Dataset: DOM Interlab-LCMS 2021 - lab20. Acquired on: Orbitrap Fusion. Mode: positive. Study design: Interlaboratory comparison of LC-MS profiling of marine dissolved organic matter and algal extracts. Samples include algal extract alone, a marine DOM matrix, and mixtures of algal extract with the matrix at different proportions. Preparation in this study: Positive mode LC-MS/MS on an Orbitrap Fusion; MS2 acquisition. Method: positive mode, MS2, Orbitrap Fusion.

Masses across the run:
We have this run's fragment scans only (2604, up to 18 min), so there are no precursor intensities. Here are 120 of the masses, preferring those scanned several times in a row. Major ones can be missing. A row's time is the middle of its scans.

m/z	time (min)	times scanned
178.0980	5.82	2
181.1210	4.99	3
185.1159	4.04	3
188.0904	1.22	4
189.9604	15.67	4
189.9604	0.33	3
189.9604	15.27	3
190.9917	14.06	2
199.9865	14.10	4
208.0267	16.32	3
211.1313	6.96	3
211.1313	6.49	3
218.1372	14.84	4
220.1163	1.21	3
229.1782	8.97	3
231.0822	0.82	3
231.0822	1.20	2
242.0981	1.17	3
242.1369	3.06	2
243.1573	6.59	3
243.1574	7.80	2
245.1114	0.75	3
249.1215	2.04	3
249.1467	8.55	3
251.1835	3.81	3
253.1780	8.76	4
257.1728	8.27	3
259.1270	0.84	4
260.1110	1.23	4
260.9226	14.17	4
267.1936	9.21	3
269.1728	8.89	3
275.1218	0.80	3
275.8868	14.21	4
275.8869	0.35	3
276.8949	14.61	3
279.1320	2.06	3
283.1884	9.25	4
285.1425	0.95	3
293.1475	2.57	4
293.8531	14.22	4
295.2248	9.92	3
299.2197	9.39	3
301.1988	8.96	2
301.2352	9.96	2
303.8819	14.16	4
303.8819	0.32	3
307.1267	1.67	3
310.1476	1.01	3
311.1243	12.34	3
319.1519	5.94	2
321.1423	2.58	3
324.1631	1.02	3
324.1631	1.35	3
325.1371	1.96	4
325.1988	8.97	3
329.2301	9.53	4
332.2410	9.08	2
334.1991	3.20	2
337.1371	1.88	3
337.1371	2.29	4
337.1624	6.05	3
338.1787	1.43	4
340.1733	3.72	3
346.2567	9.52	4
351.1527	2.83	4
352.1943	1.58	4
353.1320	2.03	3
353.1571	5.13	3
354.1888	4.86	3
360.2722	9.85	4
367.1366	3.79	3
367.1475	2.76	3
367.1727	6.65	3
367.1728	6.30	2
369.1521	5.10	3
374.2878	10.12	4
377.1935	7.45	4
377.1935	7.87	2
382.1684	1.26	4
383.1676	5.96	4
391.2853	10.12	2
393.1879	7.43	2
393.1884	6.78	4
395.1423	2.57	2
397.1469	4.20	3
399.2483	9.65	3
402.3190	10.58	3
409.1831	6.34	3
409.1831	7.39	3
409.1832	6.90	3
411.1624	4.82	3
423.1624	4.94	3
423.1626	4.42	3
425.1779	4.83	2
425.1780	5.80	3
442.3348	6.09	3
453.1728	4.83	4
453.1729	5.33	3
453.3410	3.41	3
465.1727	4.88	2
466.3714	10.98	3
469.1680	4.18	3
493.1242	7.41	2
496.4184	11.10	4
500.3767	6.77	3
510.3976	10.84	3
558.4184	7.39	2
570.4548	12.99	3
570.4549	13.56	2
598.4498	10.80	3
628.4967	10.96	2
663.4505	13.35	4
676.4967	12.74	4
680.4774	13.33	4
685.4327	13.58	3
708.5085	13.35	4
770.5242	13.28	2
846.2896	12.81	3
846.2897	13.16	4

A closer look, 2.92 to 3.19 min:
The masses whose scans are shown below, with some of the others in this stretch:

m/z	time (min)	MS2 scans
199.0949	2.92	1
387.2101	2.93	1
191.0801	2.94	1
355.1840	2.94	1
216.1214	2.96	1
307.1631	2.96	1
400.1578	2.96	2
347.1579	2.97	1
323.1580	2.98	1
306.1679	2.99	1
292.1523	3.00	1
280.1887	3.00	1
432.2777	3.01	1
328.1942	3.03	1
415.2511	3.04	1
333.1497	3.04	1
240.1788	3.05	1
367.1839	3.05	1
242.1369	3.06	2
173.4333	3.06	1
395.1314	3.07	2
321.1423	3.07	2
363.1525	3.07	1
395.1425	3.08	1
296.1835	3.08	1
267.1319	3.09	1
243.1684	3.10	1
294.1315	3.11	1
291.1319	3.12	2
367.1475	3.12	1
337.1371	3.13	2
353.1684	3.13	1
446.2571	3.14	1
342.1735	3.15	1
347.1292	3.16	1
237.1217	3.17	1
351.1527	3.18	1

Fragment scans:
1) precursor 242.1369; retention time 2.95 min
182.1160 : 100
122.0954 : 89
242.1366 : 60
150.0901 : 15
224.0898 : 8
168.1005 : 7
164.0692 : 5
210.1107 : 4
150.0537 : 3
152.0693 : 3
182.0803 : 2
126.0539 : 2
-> Fragment formulas: 182.1160 C10H16NO2+, 150.0901 C9H12NO+, 122.0954 C8H12N+. Ion formula C12H20NO4+; adduct and structure open. (p = 1.00)

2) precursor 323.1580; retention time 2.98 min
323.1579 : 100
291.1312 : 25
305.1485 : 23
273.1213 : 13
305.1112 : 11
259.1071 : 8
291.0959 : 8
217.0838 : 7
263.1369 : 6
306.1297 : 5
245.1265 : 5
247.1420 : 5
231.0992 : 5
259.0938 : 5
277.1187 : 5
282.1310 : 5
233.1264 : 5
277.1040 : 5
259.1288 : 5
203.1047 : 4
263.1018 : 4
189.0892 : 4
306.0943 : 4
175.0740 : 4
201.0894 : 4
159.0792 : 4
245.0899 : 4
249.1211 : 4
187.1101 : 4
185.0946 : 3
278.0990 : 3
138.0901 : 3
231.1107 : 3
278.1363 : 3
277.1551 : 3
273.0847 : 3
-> Fragment formulas: 291.1312 C15H19N2O4+, 273.1213 C15H17N2O3+. Ion formula C16H23N2O5+; adduct and structure open. (p = 0.99)

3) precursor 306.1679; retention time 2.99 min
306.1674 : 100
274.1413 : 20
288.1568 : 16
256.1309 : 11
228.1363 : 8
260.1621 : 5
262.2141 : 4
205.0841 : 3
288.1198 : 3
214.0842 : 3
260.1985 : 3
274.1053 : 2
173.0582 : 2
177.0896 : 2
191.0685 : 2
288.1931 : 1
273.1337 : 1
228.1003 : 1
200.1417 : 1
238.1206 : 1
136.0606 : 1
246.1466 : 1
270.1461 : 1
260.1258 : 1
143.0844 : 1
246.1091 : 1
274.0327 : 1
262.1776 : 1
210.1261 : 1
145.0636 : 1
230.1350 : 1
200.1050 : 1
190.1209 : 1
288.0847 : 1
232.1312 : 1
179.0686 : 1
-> Fragments: 288.1568 C17H22NO3+, 274.1413 C16H20NO3+. Ion C17H24NO4+, likely [M+H]+ of C17H23NO4; structure open. (p = 0.88).
Possible structures for C17H23NO4 [M+H]+ (probability): 0.21 COC1CC=C2CCN3CCCC4(O)COC(=O)C=C4C23C1 | 0.06 COC1CC=C2CCN3CCCC4(CO)OC(=O)C=C4C23C1 | 0.04 CCC1=CC2CC3(OC(=O)C=C13)C1CCC(C(OC)OC)N21 | 0.03 COC(=O)CCC1CC2=CC(=O)OC23CC1N1CCCCC13 (in silico) | 0.66 not listed

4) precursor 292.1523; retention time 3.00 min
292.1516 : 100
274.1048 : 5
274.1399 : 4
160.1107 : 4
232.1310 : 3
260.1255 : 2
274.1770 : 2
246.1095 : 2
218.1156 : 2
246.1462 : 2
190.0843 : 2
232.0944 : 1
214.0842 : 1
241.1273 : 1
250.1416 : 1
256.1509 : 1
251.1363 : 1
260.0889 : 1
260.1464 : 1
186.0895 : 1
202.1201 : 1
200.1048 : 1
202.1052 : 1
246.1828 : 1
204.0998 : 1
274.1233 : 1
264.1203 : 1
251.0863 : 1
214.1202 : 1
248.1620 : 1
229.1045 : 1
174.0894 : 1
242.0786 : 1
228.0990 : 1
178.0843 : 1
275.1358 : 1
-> Ion formula probably C16H22NO4+. This spectrum alone may not be enough to confirm it. (p = 0.63)

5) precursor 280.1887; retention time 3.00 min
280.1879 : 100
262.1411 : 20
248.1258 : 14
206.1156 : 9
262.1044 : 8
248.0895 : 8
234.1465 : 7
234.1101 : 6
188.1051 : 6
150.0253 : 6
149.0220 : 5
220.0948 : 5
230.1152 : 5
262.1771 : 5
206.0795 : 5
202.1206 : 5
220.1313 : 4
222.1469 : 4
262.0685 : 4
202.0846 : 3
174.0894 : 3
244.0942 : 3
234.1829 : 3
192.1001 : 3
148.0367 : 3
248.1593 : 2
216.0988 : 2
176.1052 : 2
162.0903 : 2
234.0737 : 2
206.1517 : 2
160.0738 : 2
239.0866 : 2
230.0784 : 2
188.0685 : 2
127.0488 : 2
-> Assigned product ions: 262.1771 C16H24NO2+, 234.1465 C14H20NO2+, 220.1313 C13H18NO2+, 206.1156 C12H16NO2+, 202.1206 C13H16NO+, 149.0220 C8H5O3+. Ion formula probably C16H26NO3+.

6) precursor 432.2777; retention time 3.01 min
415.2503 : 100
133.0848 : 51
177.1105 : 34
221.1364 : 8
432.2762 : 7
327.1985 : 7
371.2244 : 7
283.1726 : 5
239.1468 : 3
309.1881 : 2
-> Assigned product ions: 415.2503 C18H39O10+, 177.1105 C8H17O4+, 133.0848 C6H13O3+. [M+NH4]+ of C18H38O10, probably Nonaethylene glycol, OCCOCCOCCOCCOCCOCCOCCOCCOCCO. (p = 0.89).
Possible structures for C18H38O10 [M+NH4]+ (probability): 0.89 Nonaethylene glycol, OCCOCCOCCOCCOCCOCCOCCOCCOCCO | 0.11 not listed

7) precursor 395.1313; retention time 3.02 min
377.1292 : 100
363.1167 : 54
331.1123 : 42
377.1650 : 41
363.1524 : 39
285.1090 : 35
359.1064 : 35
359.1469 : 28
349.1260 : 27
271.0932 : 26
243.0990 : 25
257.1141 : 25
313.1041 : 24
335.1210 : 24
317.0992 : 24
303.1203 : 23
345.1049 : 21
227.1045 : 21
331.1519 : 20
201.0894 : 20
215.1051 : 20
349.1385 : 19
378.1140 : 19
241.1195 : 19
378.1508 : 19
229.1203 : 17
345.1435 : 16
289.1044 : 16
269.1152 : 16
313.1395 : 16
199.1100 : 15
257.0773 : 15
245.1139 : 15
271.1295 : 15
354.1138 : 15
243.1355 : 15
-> Assigned ions: 349.1260 C18H21O7+, 285.1090 C17H17O4+. Ion C19H23O9+, likely [M+H]+ of C19H22O9; structure open.

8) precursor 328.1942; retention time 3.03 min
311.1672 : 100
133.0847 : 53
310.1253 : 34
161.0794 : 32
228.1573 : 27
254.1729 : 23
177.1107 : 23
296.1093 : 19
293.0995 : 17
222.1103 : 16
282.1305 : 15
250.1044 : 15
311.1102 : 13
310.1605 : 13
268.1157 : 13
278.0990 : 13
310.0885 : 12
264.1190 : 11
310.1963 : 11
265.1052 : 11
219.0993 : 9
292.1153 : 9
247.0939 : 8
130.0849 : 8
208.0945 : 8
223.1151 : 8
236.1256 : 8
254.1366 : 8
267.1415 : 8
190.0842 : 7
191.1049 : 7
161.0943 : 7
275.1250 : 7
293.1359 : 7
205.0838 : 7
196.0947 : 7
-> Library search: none. Formula: undetermined. Neutral losses: NH3 to 311.1672. By mass alone: 133.0847 C6H13O3+, 130.0849 C6H12NO2+. Possible markers: 133.0847 (polyethylene glycol unit).

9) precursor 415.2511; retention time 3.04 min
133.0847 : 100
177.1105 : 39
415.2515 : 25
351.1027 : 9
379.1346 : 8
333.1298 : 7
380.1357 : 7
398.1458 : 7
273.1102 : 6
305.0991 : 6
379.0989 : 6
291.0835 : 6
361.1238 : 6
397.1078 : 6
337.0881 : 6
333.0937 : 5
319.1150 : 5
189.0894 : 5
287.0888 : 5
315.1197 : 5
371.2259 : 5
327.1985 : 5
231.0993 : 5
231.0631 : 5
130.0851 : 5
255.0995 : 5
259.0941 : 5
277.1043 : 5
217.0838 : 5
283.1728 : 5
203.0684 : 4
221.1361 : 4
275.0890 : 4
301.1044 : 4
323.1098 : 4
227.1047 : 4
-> Elutes with scan 6, and the two masses fit one molecule, C18H38O10, as [M+NH4]+ there and [M+H]+ here. Peaks explained: 189.0894 C12H13O2+, 177.1105 C8H17O4+, 133.0847 C6H13O3+. [M+H]+ of C18H38O10, probably Nonaethylene glycol, OCCOCCOCCOCCOCCOCCOCCOCCOCCO. (p = 0.83).
Possible structures for C18H38O10 [M+H]+ (probability): 0.83 Nonaethylene glycol, OCCOCCOCCOCCOCCOCCOCCOCCOCCO | 0.17 not listed

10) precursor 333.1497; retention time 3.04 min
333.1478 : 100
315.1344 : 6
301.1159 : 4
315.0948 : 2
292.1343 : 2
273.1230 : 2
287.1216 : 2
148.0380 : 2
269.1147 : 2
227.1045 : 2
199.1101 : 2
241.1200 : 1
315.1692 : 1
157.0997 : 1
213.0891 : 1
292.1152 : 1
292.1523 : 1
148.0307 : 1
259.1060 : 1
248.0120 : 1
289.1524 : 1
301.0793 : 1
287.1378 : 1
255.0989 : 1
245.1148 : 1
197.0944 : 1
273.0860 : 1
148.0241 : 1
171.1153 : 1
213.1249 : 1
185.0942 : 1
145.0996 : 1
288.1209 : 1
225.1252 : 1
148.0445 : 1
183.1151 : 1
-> Ion formula C13H26NaO8+; adduct and structure open. Another ion of the same compound would help confirm this.

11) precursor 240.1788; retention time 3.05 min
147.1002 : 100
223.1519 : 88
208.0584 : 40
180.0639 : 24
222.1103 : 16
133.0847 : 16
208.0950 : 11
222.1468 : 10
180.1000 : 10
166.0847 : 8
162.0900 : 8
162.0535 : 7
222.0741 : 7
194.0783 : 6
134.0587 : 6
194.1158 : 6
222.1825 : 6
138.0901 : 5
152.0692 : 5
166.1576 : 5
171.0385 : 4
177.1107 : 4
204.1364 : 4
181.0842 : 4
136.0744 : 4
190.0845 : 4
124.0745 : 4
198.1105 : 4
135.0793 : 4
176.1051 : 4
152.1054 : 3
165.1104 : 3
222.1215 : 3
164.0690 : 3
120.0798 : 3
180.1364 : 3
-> Assigned ions: 223.1519 C10H23O5+, 177.1107 C8H17O4+, 147.1002 C7H15O3+. [M+NH4]+ of C10H22O5; a weak lead is Tetraglyme, COCCOCCOCCOCCOC or something close to it. (p = 0.66).
Possible structures for C10H22O5 [M+NH4]+ (probability): 0.13 Tetraglyme, COCCOCCOCCOCCOC | 0.87 not listed

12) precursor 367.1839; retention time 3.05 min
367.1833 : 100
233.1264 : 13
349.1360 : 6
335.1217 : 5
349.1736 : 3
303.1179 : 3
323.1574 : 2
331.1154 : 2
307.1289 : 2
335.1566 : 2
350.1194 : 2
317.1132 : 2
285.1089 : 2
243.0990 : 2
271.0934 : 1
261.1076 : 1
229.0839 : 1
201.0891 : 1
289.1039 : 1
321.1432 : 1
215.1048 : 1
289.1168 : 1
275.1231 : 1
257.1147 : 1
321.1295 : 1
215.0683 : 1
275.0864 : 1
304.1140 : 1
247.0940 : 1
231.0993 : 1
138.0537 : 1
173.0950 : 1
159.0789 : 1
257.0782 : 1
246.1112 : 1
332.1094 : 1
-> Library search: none. Formula: undetermined. Neutral losses: H2O to 349.1736, CH4O to 335.1566. By mass alone: 138.0537 C7H8NO2+.

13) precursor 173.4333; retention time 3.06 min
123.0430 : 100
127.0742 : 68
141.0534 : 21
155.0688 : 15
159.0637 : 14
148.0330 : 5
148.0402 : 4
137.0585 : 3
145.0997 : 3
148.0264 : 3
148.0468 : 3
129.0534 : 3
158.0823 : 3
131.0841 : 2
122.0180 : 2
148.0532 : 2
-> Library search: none. Formula: undetermined.

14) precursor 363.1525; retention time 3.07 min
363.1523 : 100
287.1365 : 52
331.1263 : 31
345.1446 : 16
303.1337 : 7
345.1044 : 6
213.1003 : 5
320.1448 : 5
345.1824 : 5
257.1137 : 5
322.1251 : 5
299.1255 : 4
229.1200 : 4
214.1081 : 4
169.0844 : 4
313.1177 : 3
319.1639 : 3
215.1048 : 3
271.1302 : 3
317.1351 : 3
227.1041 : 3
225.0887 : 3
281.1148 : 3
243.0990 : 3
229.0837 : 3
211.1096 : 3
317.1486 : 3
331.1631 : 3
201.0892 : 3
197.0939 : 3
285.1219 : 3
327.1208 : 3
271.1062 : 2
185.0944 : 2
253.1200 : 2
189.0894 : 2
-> Ion C18H23N2O6+, likely [M+H]+ of C18H22N2O6; structure open. (p = 0.87)

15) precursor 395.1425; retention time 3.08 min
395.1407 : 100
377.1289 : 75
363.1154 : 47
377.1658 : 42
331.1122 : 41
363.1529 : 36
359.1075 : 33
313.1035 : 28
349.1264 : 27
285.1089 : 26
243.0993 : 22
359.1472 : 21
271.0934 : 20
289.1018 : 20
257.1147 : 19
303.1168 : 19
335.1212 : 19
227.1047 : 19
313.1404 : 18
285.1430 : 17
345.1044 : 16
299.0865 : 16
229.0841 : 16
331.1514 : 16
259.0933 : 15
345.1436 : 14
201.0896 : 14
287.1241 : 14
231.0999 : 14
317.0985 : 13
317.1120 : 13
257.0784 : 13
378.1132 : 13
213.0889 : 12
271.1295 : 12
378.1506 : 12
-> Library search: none. Formula: undetermined. Neutral losses: CH4O to 363.1154, C2H4O2 to 335.1212.

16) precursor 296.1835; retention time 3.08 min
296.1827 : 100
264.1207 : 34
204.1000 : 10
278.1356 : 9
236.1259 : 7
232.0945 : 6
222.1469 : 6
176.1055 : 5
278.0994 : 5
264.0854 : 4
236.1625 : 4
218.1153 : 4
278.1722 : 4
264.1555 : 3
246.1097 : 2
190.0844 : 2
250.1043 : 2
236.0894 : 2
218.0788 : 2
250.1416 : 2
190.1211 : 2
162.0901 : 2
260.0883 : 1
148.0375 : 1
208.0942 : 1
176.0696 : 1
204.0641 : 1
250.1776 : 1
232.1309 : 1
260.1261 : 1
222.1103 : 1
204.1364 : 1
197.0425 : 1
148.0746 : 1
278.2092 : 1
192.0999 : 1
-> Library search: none. Formula: undetermined. Neutral losses: H2O to 278.1722, C2H4O2 to 236.1625.

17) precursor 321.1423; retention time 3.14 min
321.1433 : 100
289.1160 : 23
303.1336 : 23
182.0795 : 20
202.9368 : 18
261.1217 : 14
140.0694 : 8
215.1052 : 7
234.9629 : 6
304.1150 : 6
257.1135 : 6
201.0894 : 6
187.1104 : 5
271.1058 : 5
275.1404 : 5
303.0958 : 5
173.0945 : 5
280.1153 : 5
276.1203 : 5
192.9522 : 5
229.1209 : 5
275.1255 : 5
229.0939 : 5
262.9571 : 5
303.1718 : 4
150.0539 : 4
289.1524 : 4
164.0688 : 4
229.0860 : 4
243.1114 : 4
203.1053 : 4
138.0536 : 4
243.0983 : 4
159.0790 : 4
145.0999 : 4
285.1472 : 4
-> Assigned product ions: 289.1160 C15H17N2O4+, 182.0795 C9H12NO3+. Ion formula C16H21N2O5+; adduct and structure open. (p = 0.99)

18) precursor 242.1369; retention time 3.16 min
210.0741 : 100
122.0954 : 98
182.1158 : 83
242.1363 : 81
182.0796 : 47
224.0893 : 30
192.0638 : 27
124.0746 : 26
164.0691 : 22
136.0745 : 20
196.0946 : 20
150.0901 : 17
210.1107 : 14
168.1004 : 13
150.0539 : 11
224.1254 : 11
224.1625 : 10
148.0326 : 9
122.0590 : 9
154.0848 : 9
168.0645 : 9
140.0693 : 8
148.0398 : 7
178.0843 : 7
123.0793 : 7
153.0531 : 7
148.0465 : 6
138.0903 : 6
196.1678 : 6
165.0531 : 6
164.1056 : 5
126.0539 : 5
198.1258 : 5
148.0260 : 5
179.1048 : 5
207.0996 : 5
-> Fragment formulas: 182.1158 C10H16NO2+, 182.0796 C9H12NO3+, 164.0691 C9H10NO2+, 136.0745 C8H10NO+, 124.0746 C7H10NO+, 122.0954 C8H12N+. Ion C12H20NO4+, likely [M+H]+ of C12H19NO4; structure open. (p = 0.82)

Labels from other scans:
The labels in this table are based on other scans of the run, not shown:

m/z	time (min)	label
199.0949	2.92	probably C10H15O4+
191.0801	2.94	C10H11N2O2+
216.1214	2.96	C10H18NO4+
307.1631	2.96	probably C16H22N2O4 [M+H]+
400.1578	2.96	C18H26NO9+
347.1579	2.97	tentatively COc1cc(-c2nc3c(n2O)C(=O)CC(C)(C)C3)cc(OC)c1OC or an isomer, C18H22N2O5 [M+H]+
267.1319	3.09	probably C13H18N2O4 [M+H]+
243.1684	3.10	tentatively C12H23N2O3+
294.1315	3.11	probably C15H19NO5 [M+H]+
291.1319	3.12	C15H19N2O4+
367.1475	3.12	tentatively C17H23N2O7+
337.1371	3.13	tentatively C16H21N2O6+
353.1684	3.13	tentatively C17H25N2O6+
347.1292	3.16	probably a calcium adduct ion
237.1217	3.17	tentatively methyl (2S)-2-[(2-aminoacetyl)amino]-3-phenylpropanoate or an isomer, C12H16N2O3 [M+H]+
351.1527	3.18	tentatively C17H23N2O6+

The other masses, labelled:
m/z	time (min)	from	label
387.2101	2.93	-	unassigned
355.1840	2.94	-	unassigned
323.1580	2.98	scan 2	C16H23N2O5+
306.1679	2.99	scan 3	probably C17H23NO4 [M+H]+
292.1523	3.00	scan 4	tentatively C16H22NO4+
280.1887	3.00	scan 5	tentatively C16H26NO3+
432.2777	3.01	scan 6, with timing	probably [M+NH4]+ of the molecule that gives 415.2511 (likely Nonaethylene glycol), usually a lab contaminant
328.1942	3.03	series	probably an ethoxylated polymer, one of a series with steps of C2H4O
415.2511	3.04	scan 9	likely Nonaethylene glycol, C18H38O10 [M+H]+, usually a lab contaminant
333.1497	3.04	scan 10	probably C13H26NaO8+
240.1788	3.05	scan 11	tentatively Tetraglyme or an isomer, C10H22O5 [M+NH4]+, usually a lab contaminant
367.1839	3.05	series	probably an ethoxylated polymer, one of a series with steps of C2H4O
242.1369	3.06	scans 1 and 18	probably C12H19NO4 [M+H]+
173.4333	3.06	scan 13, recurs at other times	unassigned (perhaps background, or a peak's tail)
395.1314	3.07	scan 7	probably C19H22O9 [M+H]+
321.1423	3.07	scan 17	C16H21N2O5+
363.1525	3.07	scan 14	probably C18H22N2O6 [M+H]+
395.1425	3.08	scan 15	unassigned
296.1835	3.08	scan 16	unassigned
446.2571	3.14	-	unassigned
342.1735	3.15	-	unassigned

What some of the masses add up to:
- At 3.04 min, 2 masses probably come from one molecule, likely Nonaethylene glycol (C18H38O10), usually a lab contaminant: 415.2511 [M+H]+ and 432.2777 [M+NH4]+.